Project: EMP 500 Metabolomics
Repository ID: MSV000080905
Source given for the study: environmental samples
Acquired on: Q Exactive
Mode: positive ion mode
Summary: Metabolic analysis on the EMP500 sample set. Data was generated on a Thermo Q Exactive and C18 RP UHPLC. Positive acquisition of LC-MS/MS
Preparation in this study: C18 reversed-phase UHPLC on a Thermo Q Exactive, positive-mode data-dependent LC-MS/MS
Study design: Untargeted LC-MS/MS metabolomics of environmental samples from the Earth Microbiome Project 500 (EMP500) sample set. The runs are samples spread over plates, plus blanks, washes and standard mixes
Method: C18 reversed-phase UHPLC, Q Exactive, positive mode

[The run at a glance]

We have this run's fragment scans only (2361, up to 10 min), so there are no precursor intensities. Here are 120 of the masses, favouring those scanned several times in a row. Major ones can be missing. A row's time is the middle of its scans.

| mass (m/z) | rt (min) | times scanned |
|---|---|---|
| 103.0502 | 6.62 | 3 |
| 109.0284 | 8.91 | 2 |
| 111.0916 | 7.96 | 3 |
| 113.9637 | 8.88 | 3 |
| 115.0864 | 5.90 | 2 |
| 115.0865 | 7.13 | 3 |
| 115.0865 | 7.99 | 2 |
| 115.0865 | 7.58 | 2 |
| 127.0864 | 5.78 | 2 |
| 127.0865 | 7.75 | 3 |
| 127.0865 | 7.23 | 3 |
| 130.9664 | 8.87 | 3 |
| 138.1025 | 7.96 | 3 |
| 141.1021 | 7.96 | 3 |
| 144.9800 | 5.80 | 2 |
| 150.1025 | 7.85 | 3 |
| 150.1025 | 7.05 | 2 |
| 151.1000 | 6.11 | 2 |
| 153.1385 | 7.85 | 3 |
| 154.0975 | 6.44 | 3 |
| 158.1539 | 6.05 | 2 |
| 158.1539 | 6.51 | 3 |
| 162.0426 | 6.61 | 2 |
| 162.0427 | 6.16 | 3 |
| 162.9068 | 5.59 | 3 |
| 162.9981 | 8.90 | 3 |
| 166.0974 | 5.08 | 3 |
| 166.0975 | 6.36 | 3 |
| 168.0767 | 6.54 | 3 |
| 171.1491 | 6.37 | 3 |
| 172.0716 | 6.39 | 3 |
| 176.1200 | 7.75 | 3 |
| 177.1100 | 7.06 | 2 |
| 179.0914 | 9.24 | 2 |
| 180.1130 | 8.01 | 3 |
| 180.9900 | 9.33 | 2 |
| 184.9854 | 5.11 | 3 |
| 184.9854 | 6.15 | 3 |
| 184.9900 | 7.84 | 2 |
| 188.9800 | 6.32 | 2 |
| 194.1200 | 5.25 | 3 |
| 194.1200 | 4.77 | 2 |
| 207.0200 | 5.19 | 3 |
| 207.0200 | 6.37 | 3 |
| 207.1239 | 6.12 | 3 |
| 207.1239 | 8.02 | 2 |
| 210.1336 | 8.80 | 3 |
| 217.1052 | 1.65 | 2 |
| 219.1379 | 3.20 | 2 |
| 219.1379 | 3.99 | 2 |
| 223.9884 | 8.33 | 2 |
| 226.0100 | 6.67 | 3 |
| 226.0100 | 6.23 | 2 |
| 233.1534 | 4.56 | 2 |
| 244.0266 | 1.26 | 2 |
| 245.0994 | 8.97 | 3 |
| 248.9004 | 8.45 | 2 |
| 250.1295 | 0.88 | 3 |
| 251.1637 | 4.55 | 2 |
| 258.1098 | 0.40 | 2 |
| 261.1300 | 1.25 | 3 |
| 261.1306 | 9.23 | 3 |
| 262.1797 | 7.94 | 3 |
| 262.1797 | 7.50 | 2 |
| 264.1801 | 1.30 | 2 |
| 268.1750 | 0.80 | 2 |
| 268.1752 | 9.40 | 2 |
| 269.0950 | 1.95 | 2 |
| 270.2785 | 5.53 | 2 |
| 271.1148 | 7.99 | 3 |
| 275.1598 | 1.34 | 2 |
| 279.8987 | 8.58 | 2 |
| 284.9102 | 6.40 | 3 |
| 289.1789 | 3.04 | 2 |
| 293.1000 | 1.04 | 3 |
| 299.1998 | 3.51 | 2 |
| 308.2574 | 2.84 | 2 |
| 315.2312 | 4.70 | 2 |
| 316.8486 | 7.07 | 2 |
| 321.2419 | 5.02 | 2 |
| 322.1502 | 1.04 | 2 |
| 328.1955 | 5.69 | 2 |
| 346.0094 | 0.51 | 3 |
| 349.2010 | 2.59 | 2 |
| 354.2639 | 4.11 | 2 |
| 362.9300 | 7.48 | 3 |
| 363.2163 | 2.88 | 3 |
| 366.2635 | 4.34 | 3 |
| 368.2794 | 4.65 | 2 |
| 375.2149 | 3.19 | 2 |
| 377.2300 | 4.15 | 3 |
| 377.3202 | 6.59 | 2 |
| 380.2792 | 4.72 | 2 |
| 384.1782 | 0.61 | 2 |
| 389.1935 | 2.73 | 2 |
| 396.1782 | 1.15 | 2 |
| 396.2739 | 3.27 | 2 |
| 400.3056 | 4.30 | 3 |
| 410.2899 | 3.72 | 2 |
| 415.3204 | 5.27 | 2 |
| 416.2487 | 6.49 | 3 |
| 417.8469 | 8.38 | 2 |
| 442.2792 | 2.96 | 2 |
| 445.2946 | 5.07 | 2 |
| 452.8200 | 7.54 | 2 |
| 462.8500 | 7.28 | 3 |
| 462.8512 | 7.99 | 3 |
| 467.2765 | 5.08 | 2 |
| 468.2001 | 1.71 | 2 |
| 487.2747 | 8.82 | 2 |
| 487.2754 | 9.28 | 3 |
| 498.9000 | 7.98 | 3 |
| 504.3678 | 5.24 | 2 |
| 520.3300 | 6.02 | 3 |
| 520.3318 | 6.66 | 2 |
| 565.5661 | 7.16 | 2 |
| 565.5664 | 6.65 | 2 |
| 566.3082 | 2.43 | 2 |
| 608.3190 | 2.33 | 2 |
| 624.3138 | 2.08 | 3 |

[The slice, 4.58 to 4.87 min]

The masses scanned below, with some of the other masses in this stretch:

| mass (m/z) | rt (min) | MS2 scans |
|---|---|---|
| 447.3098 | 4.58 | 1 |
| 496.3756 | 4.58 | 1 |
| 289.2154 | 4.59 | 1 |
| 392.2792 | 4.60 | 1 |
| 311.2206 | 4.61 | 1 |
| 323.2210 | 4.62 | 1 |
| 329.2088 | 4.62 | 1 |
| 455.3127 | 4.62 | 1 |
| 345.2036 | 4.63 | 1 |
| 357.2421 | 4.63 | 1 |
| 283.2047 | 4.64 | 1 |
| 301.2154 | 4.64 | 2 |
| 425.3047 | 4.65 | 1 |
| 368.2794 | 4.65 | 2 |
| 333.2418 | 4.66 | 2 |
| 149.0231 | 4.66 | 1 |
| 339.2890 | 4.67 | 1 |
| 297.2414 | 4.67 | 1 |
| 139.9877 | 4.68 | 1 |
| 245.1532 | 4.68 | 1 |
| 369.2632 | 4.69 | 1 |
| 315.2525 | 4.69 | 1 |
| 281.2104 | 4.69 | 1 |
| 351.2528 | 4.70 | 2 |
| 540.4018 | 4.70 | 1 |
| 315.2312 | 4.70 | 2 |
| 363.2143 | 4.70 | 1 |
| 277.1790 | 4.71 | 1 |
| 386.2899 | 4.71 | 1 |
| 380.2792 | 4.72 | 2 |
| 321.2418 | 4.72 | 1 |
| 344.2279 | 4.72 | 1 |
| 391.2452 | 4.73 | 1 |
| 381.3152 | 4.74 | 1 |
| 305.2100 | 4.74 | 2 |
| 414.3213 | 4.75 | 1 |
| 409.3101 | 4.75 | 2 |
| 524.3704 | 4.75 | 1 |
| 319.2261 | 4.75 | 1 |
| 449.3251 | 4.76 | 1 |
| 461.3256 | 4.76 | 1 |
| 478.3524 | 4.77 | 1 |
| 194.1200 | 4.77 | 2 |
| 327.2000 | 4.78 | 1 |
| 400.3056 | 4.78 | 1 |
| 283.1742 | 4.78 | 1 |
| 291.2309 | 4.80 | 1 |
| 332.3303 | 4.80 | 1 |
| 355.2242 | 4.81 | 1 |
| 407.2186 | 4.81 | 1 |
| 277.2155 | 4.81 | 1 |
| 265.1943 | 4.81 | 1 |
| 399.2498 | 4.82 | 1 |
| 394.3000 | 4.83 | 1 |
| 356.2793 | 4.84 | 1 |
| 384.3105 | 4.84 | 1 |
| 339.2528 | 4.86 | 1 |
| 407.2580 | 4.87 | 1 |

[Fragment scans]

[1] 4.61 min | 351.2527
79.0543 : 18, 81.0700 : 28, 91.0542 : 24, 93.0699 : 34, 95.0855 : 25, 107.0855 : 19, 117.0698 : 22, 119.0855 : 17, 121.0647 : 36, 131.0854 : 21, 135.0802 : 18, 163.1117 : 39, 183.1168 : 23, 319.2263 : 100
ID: C21H35O4+; most likely C21H34O4 as [M+H]+. No structure assigned. Confidence 0.84.
Fragment ions:
  79.0543 = C6H7+
  81.0700 = C6H9+
  91.0542 = C7H7+
  93.0699 = C7H9+
  95.0855 = C7H11+
  107.0855 = C8H11+
  117.0698 = C9H9+
  119.0855 = C9H11+
  121.0647 = C8H9O+
  131.0854 = C10H11+
  135.0802 = C9H11O+
  163.1117 = C11H15O+
  183.1168 = C14H15+
  319.2263 = C20H31O3+ (CH4O lost)

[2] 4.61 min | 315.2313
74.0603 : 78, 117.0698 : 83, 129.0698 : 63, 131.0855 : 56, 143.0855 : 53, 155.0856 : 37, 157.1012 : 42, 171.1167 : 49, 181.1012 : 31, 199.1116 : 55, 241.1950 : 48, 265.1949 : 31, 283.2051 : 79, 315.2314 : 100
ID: Elutes with scan 1, and the two masses fit one molecule, C21H34O4, as [M+H]+ there and [M+H-2H2O]+ here. So this ion is probably C21H31O2+.
Fragment ions:
  117.0698 = C9H9+
  129.0698 = C10H9+
  131.0855 = C10H11+
  143.0855 = C11H11+
  155.0856 = C12H11+
  157.1012 = C12H13+
  171.1167 = C13H15+
  199.1116 = C14H15O+
  241.1950 = C18H25+ (C3H6O2 lost)
  265.1949 = C20H25+
  283.2051 = C20H27O+ (CH4O lost)
  315.2314 = precursor

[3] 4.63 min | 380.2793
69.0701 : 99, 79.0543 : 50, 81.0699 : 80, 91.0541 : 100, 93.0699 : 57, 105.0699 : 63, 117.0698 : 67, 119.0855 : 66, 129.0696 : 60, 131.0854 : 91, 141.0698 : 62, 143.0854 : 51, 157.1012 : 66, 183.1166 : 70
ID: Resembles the [M+NH4]+ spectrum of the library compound (CC(=O)OCC(=CC(=O)O)CCC1C(C=O)=CCC2C(C)(C)CCCC12C, m/z 394.2588); the precursor differs by +H2 -O. So [M+NH4]+ of C22H34O4. The link is tentative.
Fragment ions:
  69.0701 = C5H9+
  79.0543 = C6H7+
  81.0699 = C6H9+
  91.0541 = C7H7+
  93.0699 = C7H9+
  105.0699 = C8H9+
  117.0698 = C9H9+
  119.0855 = C9H11+
  129.0696 = C10H9+
  131.0854 = C10H11+
  143.0854 = C11H11+
  157.1012 = C12H13+
  183.1166 = C14H15+

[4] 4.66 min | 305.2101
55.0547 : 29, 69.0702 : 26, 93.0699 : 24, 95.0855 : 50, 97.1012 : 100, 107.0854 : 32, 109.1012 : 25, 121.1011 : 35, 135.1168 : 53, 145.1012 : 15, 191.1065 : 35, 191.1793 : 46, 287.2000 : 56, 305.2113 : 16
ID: Ion formula C19H29O3+; adduct and structure open. Confidence 1.00.
Fragment ions:
  55.0547 = C4H7+
  69.0702 = C5H9+
  93.0699 = C7H9+
  95.0855 = C7H11+
  97.1012 = C7H13+
  107.0854 = C8H11+
  109.1012 = C8H13+
  121.1011 = C9H13+
  135.1168 = C10H15+
  145.1012 = C11H13+
  191.1065 = C12H15O2+
  191.1793 = C14H23+
  287.2000 = C19H27O2+ (H2O lost)
  305.2113 = precursor

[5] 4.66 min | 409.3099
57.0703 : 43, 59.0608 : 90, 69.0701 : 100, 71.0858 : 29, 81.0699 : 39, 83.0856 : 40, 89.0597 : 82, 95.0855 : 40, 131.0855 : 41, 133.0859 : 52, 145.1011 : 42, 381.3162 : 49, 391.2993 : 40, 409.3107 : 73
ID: Best ion formula, uncertain: C28H41O2+. Confidence 0.63.
Fragment ions:
  57.0703 = C4H9+
  69.0701 = C5H9+
  71.0858 = C5H11+
  81.0699 = C6H9+
  83.0856 = C6H11+
  95.0855 = C7H11+
  131.0855 = C10H11+
  145.1011 = C11H13+
  381.3162 = C27H41O+ (CO lost)
  391.2993 = C28H39O+ (H2O lost)
  409.3107 = precursor

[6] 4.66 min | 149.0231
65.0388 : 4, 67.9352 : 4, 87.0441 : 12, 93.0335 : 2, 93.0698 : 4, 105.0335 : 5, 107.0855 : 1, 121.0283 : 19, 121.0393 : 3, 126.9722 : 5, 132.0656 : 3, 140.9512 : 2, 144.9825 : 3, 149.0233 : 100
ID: Best ion formula, uncertain: C8H5O3+.

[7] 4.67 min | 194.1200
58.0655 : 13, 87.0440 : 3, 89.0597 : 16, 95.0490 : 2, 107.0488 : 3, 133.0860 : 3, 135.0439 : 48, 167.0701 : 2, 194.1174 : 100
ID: C11H16NO2+; most likely C11H15NO2 as [M+H]+. No structure assigned. Confidence 0.82.
Ranked candidates for C11H15NO2 [M+H]+:
  Butyl 4-aminobenzoate, CCCCOC(=O)c1ccc(N)cc1 (20%)
  pentyl pyridine-4-carboxylate, CCCCCOC(=O)c1ccncc1 (4%)
  none of these (76%)
Fragment ions:
  58.0655 = C3H8N+
  87.0440 = C4H7O2+
  95.0490 = C6H7O+ (C5H9NO lost)
  107.0488 = C7H7O+ (C4H9NO lost)
  135.0439 = C8H7O2+ (C3H9N lost)
  194.1174 = precursor

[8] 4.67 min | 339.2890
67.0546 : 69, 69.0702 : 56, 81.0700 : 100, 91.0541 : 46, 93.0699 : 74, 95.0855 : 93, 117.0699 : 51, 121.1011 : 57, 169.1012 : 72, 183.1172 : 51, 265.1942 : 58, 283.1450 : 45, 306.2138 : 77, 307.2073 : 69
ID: Best ion formula, uncertain: C21H39O3+. Confidence 0.88.
Fragment ions:
  67.0546 = C5H7+
  69.0702 = C5H9+
  81.0700 = C6H9+
  91.0541 = C7H7+
  93.0699 = C7H9+
  95.0855 = C7H11+
  117.0699 = C9H9+
  121.1011 = C9H13+

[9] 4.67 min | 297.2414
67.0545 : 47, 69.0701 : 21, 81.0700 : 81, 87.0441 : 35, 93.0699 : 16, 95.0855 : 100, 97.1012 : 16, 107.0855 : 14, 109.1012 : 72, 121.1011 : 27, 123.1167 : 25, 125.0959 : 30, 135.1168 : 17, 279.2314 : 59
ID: Ion formula C18H33O3+; adduct and structure open. Confidence 1.00.
Fragment ions:
  67.0545 = C5H7+
  69.0701 = C5H9+
  81.0700 = C6H9+
  87.0441 = C4H7O2+
  93.0699 = C7H9+
  95.0855 = C7H11+
  97.1012 = C7H13+
  107.0855 = C8H11+
  109.1012 = C8H13+
  121.1011 = C9H13+
  123.1167 = C9H15+
  125.0959 = C8H13O+
  135.1168 = C10H15+
  279.2314 = C18H31O2+ (H2O lost)

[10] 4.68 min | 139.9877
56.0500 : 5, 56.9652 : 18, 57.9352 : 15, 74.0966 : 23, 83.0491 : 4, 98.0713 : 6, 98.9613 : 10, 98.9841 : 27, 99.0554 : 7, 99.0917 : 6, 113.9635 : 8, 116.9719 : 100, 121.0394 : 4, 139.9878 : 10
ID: Likely inorganic or metal-containing ion. Confidence 0.80.

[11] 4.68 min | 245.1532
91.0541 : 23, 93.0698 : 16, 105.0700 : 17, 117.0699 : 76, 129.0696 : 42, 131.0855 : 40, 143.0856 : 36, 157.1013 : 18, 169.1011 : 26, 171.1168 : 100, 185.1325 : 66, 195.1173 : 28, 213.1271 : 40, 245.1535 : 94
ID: Ion formula C16H21O2+; adduct and structure open. Confidence 1.00.
Fragment ions:
  91.0541 = C7H7+
  93.0698 = C7H9+
  105.0700 = C8H9+
  117.0699 = C9H9+
  129.0696 = C10H9+
  131.0855 = C10H11+
  143.0856 = C11H11+
  157.1013 = C12H13+ (C4H8O2 lost)
  169.1011 = C13H13+ (C3H8O2 lost)
  171.1168 = C13H15+ (C3H6O2 lost)
  185.1325 = C14H17+ (C2H4O2 lost)
  195.1173 = C15H15+
  213.1271 = C15H17O+ (CH4O lost)
  245.1535 = precursor

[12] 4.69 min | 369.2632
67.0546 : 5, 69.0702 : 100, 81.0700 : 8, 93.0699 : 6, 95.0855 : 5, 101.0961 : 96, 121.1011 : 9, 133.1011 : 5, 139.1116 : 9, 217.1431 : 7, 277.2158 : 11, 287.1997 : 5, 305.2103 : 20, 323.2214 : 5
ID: Ion formula C21H37O5+; adduct and structure open. Confidence 1.00.
Fragment ions:
  67.0546 = C5H7+
  69.0702 = C5H9+
  81.0700 = C6H9+
  93.0699 = C7H9+
  95.0855 = C7H11+
  101.0961 = C6H13O+
  121.1011 = C9H13+
  133.1011 = C10H13+
  139.1116 = C9H15O+
  217.1431 = C11H21O4+
  277.2158 = C18H29O2+ (C3H8O3 lost)
  287.1997 = C19H27O2+
  305.2103 = C19H29O3+
  323.2214 = C19H31O4+ (C2H6O lost)

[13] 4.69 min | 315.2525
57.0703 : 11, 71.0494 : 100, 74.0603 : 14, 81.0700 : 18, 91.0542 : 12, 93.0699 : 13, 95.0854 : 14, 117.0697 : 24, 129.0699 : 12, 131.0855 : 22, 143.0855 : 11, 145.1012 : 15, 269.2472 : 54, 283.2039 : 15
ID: C18H35O4+; most likely C18H34O4 as [M+H]+. No structure assigned. Confidence 0.87.
Fragment ions:
  57.0703 = C4H9+
  71.0494 = C4H7O+
  81.0700 = C6H9+
  91.0542 = C7H7+
  93.0699 = C7H9+
  95.0854 = C7H11+
  117.0697 = C9H9+
  129.0699 = C10H9+
  131.0855 = C10H11+
  143.0855 = C11H11+
  145.1012 = C11H13+
  269.2472 = C17H33O2+ (CH2O2 lost)

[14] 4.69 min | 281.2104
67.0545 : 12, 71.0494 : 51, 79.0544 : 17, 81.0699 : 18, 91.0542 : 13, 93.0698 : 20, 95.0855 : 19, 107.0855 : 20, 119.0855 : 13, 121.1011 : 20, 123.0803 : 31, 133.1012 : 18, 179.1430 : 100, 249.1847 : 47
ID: Ion formula C17H29O3+; adduct and structure open. Confidence 1.00.
Fragment ions:
  67.0545 = C5H7+
  71.0494 = C4H7O+
  79.0544 = C6H7+
  81.0699 = C6H9+
  91.0542 = C7H7+
  93.0698 = C7H9+
  95.0855 = C7H11+
  107.0855 = C8H11+
  119.0855 = C9H11+
  121.1011 = C9H13+
  123.0803 = C8H11O+
  133.1012 = C10H13+
  179.1430 = C12H19O+
  249.1847 = C16H25O2+ (CH4O lost)

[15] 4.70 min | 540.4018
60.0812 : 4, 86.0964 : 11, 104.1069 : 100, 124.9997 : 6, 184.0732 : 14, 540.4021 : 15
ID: Ion formula C27H59NO7P+; adduct and structure open. Confidence 1.00. Likely class: Glycerophospholipids.
Fragment ions:
  86.0964 = C5H12N+
  104.1069 = C5H14NO+
  124.9997 = C2H6O4P+
  184.0732 = C5H15NO4P+
  540.4021 = precursor

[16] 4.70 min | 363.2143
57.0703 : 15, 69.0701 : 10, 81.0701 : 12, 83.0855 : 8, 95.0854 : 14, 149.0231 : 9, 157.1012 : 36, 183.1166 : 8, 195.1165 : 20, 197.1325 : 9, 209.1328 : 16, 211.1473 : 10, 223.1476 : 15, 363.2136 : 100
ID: Small ions: 157.1012 C12H13+, 95.0854 C7H11+, 83.0855 C6H11+, 81.0701 C6H9+, 69.0701 C5H9+, 57.0703 C4H9+. No formula scored well. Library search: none.

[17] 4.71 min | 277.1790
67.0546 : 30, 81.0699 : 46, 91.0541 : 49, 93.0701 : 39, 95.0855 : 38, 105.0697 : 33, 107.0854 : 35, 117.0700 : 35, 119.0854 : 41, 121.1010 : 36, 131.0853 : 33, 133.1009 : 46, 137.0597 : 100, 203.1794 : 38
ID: Ion formula C17H25O3+; adduct and structure open. Confidence 1.00.
Fragment ions:
  67.0546 = C5H7+
  81.0699 = C6H9+
  91.0541 = C7H7+
  93.0701 = C7H9+
  95.0855 = C7H11+
  105.0697 = C8H9+
  107.0854 = C8H11+
  117.0700 = C9H9+
  119.0854 = C9H11+
  121.1010 = C9H13+
  131.0853 = C10H11+
  133.1009 = C10H13+
  137.0597 = C8H9O2+
  203.1794 = C15H23+ (C2H2O3 lost)

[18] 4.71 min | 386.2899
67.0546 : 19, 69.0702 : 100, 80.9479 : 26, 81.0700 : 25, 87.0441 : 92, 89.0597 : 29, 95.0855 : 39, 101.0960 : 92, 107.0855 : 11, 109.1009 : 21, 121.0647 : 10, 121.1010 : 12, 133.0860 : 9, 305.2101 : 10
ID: C21H40NO5+; most likely C21H36O5 as [M+NH4]+. No structure assigned. Confidence 0.91.
Fragment ions:
  67.0546 = C5H7+
  69.0702 = C5H9+
  81.0700 = C6H9+
  87.0441 = C4H7O2+
  95.0855 = C7H11+
  101.0960 = C6H13O+
  107.0855 = C8H11+
  109.1009 = C8H13+
  121.0647 = C8H9O+
  121.1010 = C9H13+
  305.2101 = C19H29O3+

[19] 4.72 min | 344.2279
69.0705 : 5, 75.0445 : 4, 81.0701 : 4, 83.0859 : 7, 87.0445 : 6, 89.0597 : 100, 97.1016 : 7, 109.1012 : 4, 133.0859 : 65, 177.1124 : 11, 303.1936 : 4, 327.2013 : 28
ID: Best structure, with high confidence: heptaethylene glycol, OCCOCCOCCOCCOCCOCCOCCO (C14H30O8, [M+NH4]+). Confidence 0.93.
Ranked candidates for C14H30O8 [M+NH4]+:
  heptaethylene glycol, OCCOCCOCCOCCOCCOCCOCCO (93%)
  none of these (7%)
Fragment ions:
  69.0705 = C5H9+
  75.0445 = C3H7O2+
  81.0701 = C6H9+
  83.0859 = C6H11+
  87.0445 = C4H7O2+
  89.0597 = C4H9O2+ (piece *CCOCCO)
  97.1016 = C7H13+
  109.1012 = C8H13+
  133.0859 = C6H13O3+ (piece *CCOCCOCCO)
  177.1124 = C8H17O4+ (piece *CCOCCOCCOCCO)
  327.2013 = C14H31O8+ (NH3 lost)

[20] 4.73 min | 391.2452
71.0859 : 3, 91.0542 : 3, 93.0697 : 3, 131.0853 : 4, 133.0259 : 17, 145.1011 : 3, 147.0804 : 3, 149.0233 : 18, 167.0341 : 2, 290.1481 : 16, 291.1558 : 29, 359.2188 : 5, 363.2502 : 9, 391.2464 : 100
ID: Appears at about the same time as scan 18, and the two masses fit one molecule, C21H36O5, as [M+NH4]+ there and [M+Na]+ here. That would make the ion C21H36NaO5+.
Fragment ions:
  71.0859 = C5H11+
  91.0542 = C7H7+
  93.0697 = C7H9+
  131.0853 = C10H11+
  133.0259 = C6H6NaO2+
  145.1011 = C11H13+
  147.0804 = C10H11O+
  149.0233 = C8H5O3+
  167.0341 = C8H7O4+
  290.1481 = C15H23NaO4+•
  291.1558 = C15H24NaO4+
  359.2188 = C20H32NaO4+ (CH4O lost)
  363.2502 = C20H36NaO4+ (CO lost)
  391.2464 = precursor

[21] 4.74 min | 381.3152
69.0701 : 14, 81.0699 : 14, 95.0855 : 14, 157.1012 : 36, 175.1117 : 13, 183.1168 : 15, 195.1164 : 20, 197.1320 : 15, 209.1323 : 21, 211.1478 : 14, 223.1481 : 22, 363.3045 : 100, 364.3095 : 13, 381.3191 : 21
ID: Ion formula C27H41O+; adduct and structure open. Confidence 0.99.
Fragment ions:
  69.0701 = C5H9+
  81.0699 = C6H9+
  95.0855 = C7H11+
  157.1012 = C12H13+
  175.1117 = C12H15O+
  183.1168 = C14H15+
  195.1164 = C15H15+
  197.1320 = C15H17+
  209.1323 = C16H17+
  211.1478 = C16H19+
  223.1481 = C17H19+
  363.3045 = C27H39+ (H2O lost)
  381.3191 = precursor

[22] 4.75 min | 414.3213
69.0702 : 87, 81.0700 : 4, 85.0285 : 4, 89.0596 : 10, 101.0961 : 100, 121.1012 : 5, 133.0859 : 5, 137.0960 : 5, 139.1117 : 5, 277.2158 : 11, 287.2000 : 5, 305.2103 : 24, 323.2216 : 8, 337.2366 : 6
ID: Best ion formula, uncertain: C23H44NO5+. Confidence 0.63.
Fragment ions:
  69.0702 = C5H9+
  81.0700 = C6H9+
  85.0285 = C4H5O2+
  101.0961 = C6H13O+
  121.1012 = C9H13+
  137.0960 = C9H13O+
  139.1117 = C9H15O+
  337.2366 = C20H33O4+

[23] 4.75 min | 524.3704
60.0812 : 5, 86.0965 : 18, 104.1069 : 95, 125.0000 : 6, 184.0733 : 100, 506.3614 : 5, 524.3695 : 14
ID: [M+H]+ of LPC 18:0, C26H54NO7P (rule-based lipid annotation).
Fragment ions:
  60.0812 = C3H10N+
  86.0965 = C5H12N+
  104.1069 = C5H14NO+
  125.0000 = C2H6O4P+
  184.0733 = C5H15NO4P+
  506.3614 = C26H53NO6P+ (H2O lost)
  524.3695 = precursor

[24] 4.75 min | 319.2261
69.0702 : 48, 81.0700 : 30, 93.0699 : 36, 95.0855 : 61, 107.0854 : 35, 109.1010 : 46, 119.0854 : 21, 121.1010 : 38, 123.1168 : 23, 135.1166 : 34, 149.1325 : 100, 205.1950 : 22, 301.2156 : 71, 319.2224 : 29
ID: Ion formula C20H31O3+; adduct and structure open. Confidence 1.00.
Fragment ions:
  69.0702 = C5H9+
  81.0700 = C6H9+
  93.0699 = C7H9+
  95.0855 = C7H11+
  107.0854 = C8H11+
  109.1010 = C8H13+
  119.0854 = C9H11+
  121.1010 = C9H13+
  123.1168 = C9H15+
  135.1166 = C10H15+
  149.1325 = C11H17+
  205.1950 = C15H25+
  301.2156 = C20H29O2+ (H2O lost)

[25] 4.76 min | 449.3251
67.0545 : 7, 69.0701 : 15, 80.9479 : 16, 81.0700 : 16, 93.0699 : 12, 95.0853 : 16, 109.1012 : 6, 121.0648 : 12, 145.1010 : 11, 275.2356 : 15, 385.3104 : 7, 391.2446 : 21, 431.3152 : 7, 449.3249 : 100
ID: Best ion formula, uncertain: C27H45O5+. Confidence 0.57.
Fragment ions:
  67.0545 = C5H7+
  69.0701 = C5H9+
  81.0700 = C6H9+
  93.0699 = C7H9+
  95.0853 = C7H11+
  109.1012 = C8H13+
  121.0648 = C8H9O+
  145.1010 = C11H13+
  275.2356 = C19H31O+
  385.3104 = C26H41O2+ (CH2O2 + H2O lost)
  431.3152 = C27H43O4+ (H2O lost)
  449.3249 = precursor

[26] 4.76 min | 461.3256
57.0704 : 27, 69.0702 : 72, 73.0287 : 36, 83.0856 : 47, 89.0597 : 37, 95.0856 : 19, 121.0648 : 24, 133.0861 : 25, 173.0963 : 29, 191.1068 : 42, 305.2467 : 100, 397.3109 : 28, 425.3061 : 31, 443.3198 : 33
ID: Ion formula C28H45O5+; adduct and structure open. Confidence 0.98.
Fragment ions:
  57.0704 = C4H9+
  69.0702 = C5H9+
  73.0287 = C3H5O2+
  83.0856 = C6H11+
  95.0856 = C7H11+
  121.0648 = C8H9O+
  173.0963 = C12H13O+
  191.1068 = C12H15O2+
  305.2467 = C20H33O2+
  397.3109 = C27H41O2+ (CH2O2 + H2O lost)
  425.3061 = C28H41O3+ (2 H2O lost)

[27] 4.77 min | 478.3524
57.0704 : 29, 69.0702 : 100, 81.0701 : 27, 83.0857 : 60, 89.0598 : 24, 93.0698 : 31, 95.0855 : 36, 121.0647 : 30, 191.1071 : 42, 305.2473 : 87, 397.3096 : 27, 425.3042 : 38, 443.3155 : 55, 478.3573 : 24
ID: C28H48NO5+; most likely C28H44O5 as [M+NH4]+. No structure assigned. Confidence 0.98.
Fragment ions:
  57.0704 = C4H9+
  69.0702 = C5H9+
  81.0701 = C6H9+
  83.0857 = C6H11+
  93.0698 = C7H9+
  95.0855 = C7H11+
  121.0647 = C8H9O+
  191.1071 = C12H15O2+
  305.2473 = C20H33O2+
  397.3096 = C27H41O2+
  425.3042 = C28H41O3+ (2 H2O + NH3 lost)
  443.3155 = C28H43O4+ (H2O + NH3 lost)
  478.3573 = precursor

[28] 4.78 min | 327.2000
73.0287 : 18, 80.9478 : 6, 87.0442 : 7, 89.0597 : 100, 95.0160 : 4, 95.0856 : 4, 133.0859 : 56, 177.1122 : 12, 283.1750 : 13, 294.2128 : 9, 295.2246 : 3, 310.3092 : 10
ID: [M+H]+ of C14H30O8, probably heptaethylene glycol, OCCOCCOCCOCCOCCOCCOCCO. Confidence 0.72.
Ranked candidates for C14H30O8 [M+H]+:
  heptaethylene glycol, OCCOCCOCCOCCOCCOCCOCCO (72%)
  none of these (28%)
Fragment ions:
  73.0287 = C3H5O2+
  87.0442 = C4H7O2+
  89.0597 = C4H9O2+ (piece *CCOCCO)
  133.0859 = C6H13O3+ (piece *CCOCCOCCO)
  177.1122 = C8H17O4+ (piece *CCOCCOCCOCCO)
  283.1750 = C12H27O7+ (C2H4O lost)

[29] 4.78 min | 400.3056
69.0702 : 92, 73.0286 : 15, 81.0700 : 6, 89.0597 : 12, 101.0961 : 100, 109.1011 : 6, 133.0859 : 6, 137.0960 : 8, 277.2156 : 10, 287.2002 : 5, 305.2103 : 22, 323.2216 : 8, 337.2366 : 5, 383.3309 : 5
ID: C22H42NO5+; most likely C22H38O5 as [M+NH4]+. No structure assigned. Confidence 0.77.
Fragment ions:
  69.0702 = C5H9+
  73.0286 = C3H5O2+
  81.0700 = C6H9+
  101.0961 = C6H13O+
  109.1011 = C8H13+
  137.0960 = C9H13O+
  287.2002 = C19H27O2+
  305.2103 = C19H29O3+
  323.2216 = C19H31O4+
  337.2366 = C20H33O4+

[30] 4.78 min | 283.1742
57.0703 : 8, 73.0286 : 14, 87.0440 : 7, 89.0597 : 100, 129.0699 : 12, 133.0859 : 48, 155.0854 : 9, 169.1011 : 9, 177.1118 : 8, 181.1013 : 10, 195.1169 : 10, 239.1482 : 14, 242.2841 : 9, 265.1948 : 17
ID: Ion formula C12H27O7+; adduct and structure open. Possibly formed in the source. Confidence 0.98.
Fragment ions:
  57.0703 = C4H9+
  73.0286 = C3H5O2+
  87.0440 = C4H7O2+
  89.0597 = C4H9O2+
  129.0699 = C10H9+
  133.0859 = C6H13O3+
  177.1118 = C8H17O4+
  239.1482 = C10H23O6+ (C2H4O lost)

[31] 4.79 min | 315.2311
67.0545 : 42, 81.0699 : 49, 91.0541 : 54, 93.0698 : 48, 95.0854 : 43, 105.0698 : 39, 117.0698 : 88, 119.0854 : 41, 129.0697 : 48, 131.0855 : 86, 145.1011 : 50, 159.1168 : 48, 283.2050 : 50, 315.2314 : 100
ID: Elutes with scan 1, and the two masses fit one molecule, C21H34O4, as [M+H]+ there and [M+H-2H2O]+ here. Without that clue: A weak lead: FA 20:5;O methyl ester, C21H32O3, [M+H-H2O]+. Confidence 0.84.
Fragment ions:
  67.0545 = C5H7+
  81.0699 = C6H9+
  91.0541 = C7H7+
  93.0698 = C7H9+
  95.0854 = C7H11+
  105.0698 = C8H9+
  117.0698 = C9H9+
  119.0854 = C9H11+
  129.0697 = C10H9+
  131.0855 = C10H11+
  145.1011 = C11H13+
  159.1168 = C12H15+
  283.2050 = C20H27O+ (CH4O lost)
  315.2314 = precursor

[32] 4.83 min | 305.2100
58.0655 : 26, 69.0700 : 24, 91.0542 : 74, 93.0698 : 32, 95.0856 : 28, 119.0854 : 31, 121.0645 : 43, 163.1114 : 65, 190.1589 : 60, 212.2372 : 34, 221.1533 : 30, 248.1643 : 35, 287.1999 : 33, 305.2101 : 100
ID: Ion formula C19H29O3+; adduct and structure open. Confidence 1.00.
Ranked candidates for C19H28O3 [M+H]+:
  11beta,17beta-dihydroxyandrost-4-ene-3-one, CC12CCC(=O)C=C1CCC1C2C(O)CC2(C)C(O)CCC12 (8%)
  15-norlabda-8(20),12E-diene-14-carboxaldehyde-19-oic acid, C=C1CCC2C(C)(C(=O)O)CCCC2(C)C1CC=C(C)C=O (5%)
  none of these (87%)
Fragment ions:
  69.0700 = C5H9+
  91.0542 = C7H7+
  93.0698 = C7H9+
  95.0856 = C7H11+
  119.0854 = C9H11+
  121.0645 = C8H9O+
  163.1114 = C11H15O+
  221.1533 = C14H21O2+ (C5H8O lost)
  287.1999 = C19H27O2+ (H2O lost)
  305.2101 = precursor

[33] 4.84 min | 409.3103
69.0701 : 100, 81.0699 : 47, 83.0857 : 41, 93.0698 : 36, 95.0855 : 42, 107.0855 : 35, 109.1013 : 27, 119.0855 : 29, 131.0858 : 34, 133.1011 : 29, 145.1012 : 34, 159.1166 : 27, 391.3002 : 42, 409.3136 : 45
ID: Ion formula C28H41O2+; adduct and structure open. Confidence 1.00.
Fragment ions:
  69.0701 = C5H9+
  81.0699 = C6H9+
  83.0857 = C6H11+
  93.0698 = C7H9+
  95.0855 = C7H11+
  107.0855 = C8H11+
  109.1013 = C8H13+
  119.0855 = C9H11+
  131.0858 = C10H11+
  133.1011 = C10H13+
  145.1012 = C11H13+
  159.1166 = C12H15+
  391.3002 = C28H39O+ (H2O lost)
  409.3136 = precursor

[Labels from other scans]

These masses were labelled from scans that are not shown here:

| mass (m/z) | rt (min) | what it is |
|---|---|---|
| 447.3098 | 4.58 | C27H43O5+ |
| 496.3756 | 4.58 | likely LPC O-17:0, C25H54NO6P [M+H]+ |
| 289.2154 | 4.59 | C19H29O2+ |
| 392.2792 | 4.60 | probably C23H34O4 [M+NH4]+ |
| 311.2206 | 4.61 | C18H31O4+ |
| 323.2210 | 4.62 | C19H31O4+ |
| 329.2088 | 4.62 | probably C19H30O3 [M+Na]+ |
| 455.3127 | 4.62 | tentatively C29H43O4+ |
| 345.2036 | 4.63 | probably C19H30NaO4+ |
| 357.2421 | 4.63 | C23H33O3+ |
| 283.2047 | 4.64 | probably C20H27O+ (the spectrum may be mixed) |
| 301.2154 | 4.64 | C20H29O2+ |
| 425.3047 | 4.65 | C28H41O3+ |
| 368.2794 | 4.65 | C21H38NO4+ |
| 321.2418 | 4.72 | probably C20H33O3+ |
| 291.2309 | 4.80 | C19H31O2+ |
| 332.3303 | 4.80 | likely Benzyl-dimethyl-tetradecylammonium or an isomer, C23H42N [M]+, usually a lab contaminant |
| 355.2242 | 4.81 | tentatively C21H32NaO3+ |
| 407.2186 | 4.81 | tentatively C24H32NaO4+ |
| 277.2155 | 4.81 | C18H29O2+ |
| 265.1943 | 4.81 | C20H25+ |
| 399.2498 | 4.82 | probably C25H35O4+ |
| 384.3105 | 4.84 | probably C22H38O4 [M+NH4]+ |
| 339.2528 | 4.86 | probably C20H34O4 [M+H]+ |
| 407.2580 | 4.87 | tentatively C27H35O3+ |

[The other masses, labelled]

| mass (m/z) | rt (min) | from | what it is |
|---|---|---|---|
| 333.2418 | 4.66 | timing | probably [M+H]+ of the molecule that gives 315.2312 (tentatively FA 20:5;O methyl ester) |
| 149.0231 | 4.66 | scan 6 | tentatively C8H5O3+ |
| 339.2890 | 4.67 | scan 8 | tentatively C21H39O3+ |
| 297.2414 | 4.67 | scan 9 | C18H33O3+ |
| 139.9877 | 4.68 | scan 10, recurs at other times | probably an inorganic or metal-containing ion (perhaps background, or a peak's tail) |
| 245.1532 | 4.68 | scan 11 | C16H21O2+ |
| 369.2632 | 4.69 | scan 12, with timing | probably [M+H]+ of the molecule that gives 386.2899 (C21H36O5) |
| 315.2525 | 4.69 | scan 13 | probably C18H34O4 [M+H]+ |
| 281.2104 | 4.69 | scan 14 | C17H29O3+ |
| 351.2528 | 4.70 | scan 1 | probably C21H34O4 [M+H]+ |
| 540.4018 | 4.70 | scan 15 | C27H59NO7P+ |
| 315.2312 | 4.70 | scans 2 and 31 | tentatively FA 20:5;O methyl ester, C21H32O3 [M+H-H2O]+ |
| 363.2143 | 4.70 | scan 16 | no label |
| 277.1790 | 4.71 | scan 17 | C17H25O3+ |
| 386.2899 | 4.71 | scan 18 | probably C21H36O5 [M+NH4]+ |
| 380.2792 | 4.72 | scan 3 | probably C22H34O4 [M+NH4]+ |
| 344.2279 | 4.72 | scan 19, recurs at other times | heptaethylene glycol, C14H30O8 [M+NH4]+, usually a lab contaminant (perhaps background, or a peak's tail) |
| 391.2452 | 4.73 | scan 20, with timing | probably [M+Na]+ of the molecule that gives 386.2899 (C21H36O5) |
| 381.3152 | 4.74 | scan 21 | C27H41O+ |
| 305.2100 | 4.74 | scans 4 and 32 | C19H29O3+ |
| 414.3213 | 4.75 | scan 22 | tentatively C23H44NO5+ |
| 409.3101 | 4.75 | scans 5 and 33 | tentatively C28H41O2+ |
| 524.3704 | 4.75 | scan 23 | LPC 18:0, C26H54NO7P [M+H]+ |
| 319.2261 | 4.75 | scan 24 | C20H31O3+ |
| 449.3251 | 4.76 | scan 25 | tentatively C27H45O5+ |
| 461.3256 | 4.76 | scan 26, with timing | probably [M+H]+ of the molecule that gives 478.3524 (C28H44O5) |
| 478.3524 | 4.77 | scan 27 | probably C28H44O5 [M+NH4]+ |
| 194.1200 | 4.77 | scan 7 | probably C11H15NO2 [M+H]+ |
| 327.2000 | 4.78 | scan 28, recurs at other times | likely heptaethylene glycol, C14H30O8 [M+H]+, usually a lab contaminant (perhaps background, or a peak's tail) |
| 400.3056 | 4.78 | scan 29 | probably C22H38O5 [M+NH4]+, in a PEG-type series, so probably a contaminant |
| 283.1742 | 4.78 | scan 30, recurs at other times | C12H27O7+ (perhaps background, or a peak's tail) |
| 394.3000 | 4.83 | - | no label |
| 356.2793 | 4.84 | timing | probably [M+NH4]+ of the molecule that gives 339.2528 (C20H34O4) |

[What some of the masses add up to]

- At 4.70 min, 2 masses probably come from one molecule, tentatively FA 20:5;O methyl ester (C21H32O3): 315.2312 [M+H-H2O]+ and 333.2418 [M+H]+.
- At 4.71 min, 3 masses probably come from one molecule, C21H36O5: 386.2899 [M+NH4]+, 369.2632 [M+H]+ and 391.2452 [M+Na]+.
- At 4.77 min, 2 masses probably come from one molecule, C28H44O5: 478.3524 [M+NH4]+ and 461.3256 [M+H]+.
- At 4.86 min, 2 masses probably come from one molecule, C20H34O4: 339.2528 [M+H]+ and 356.2793 [M+NH4]+.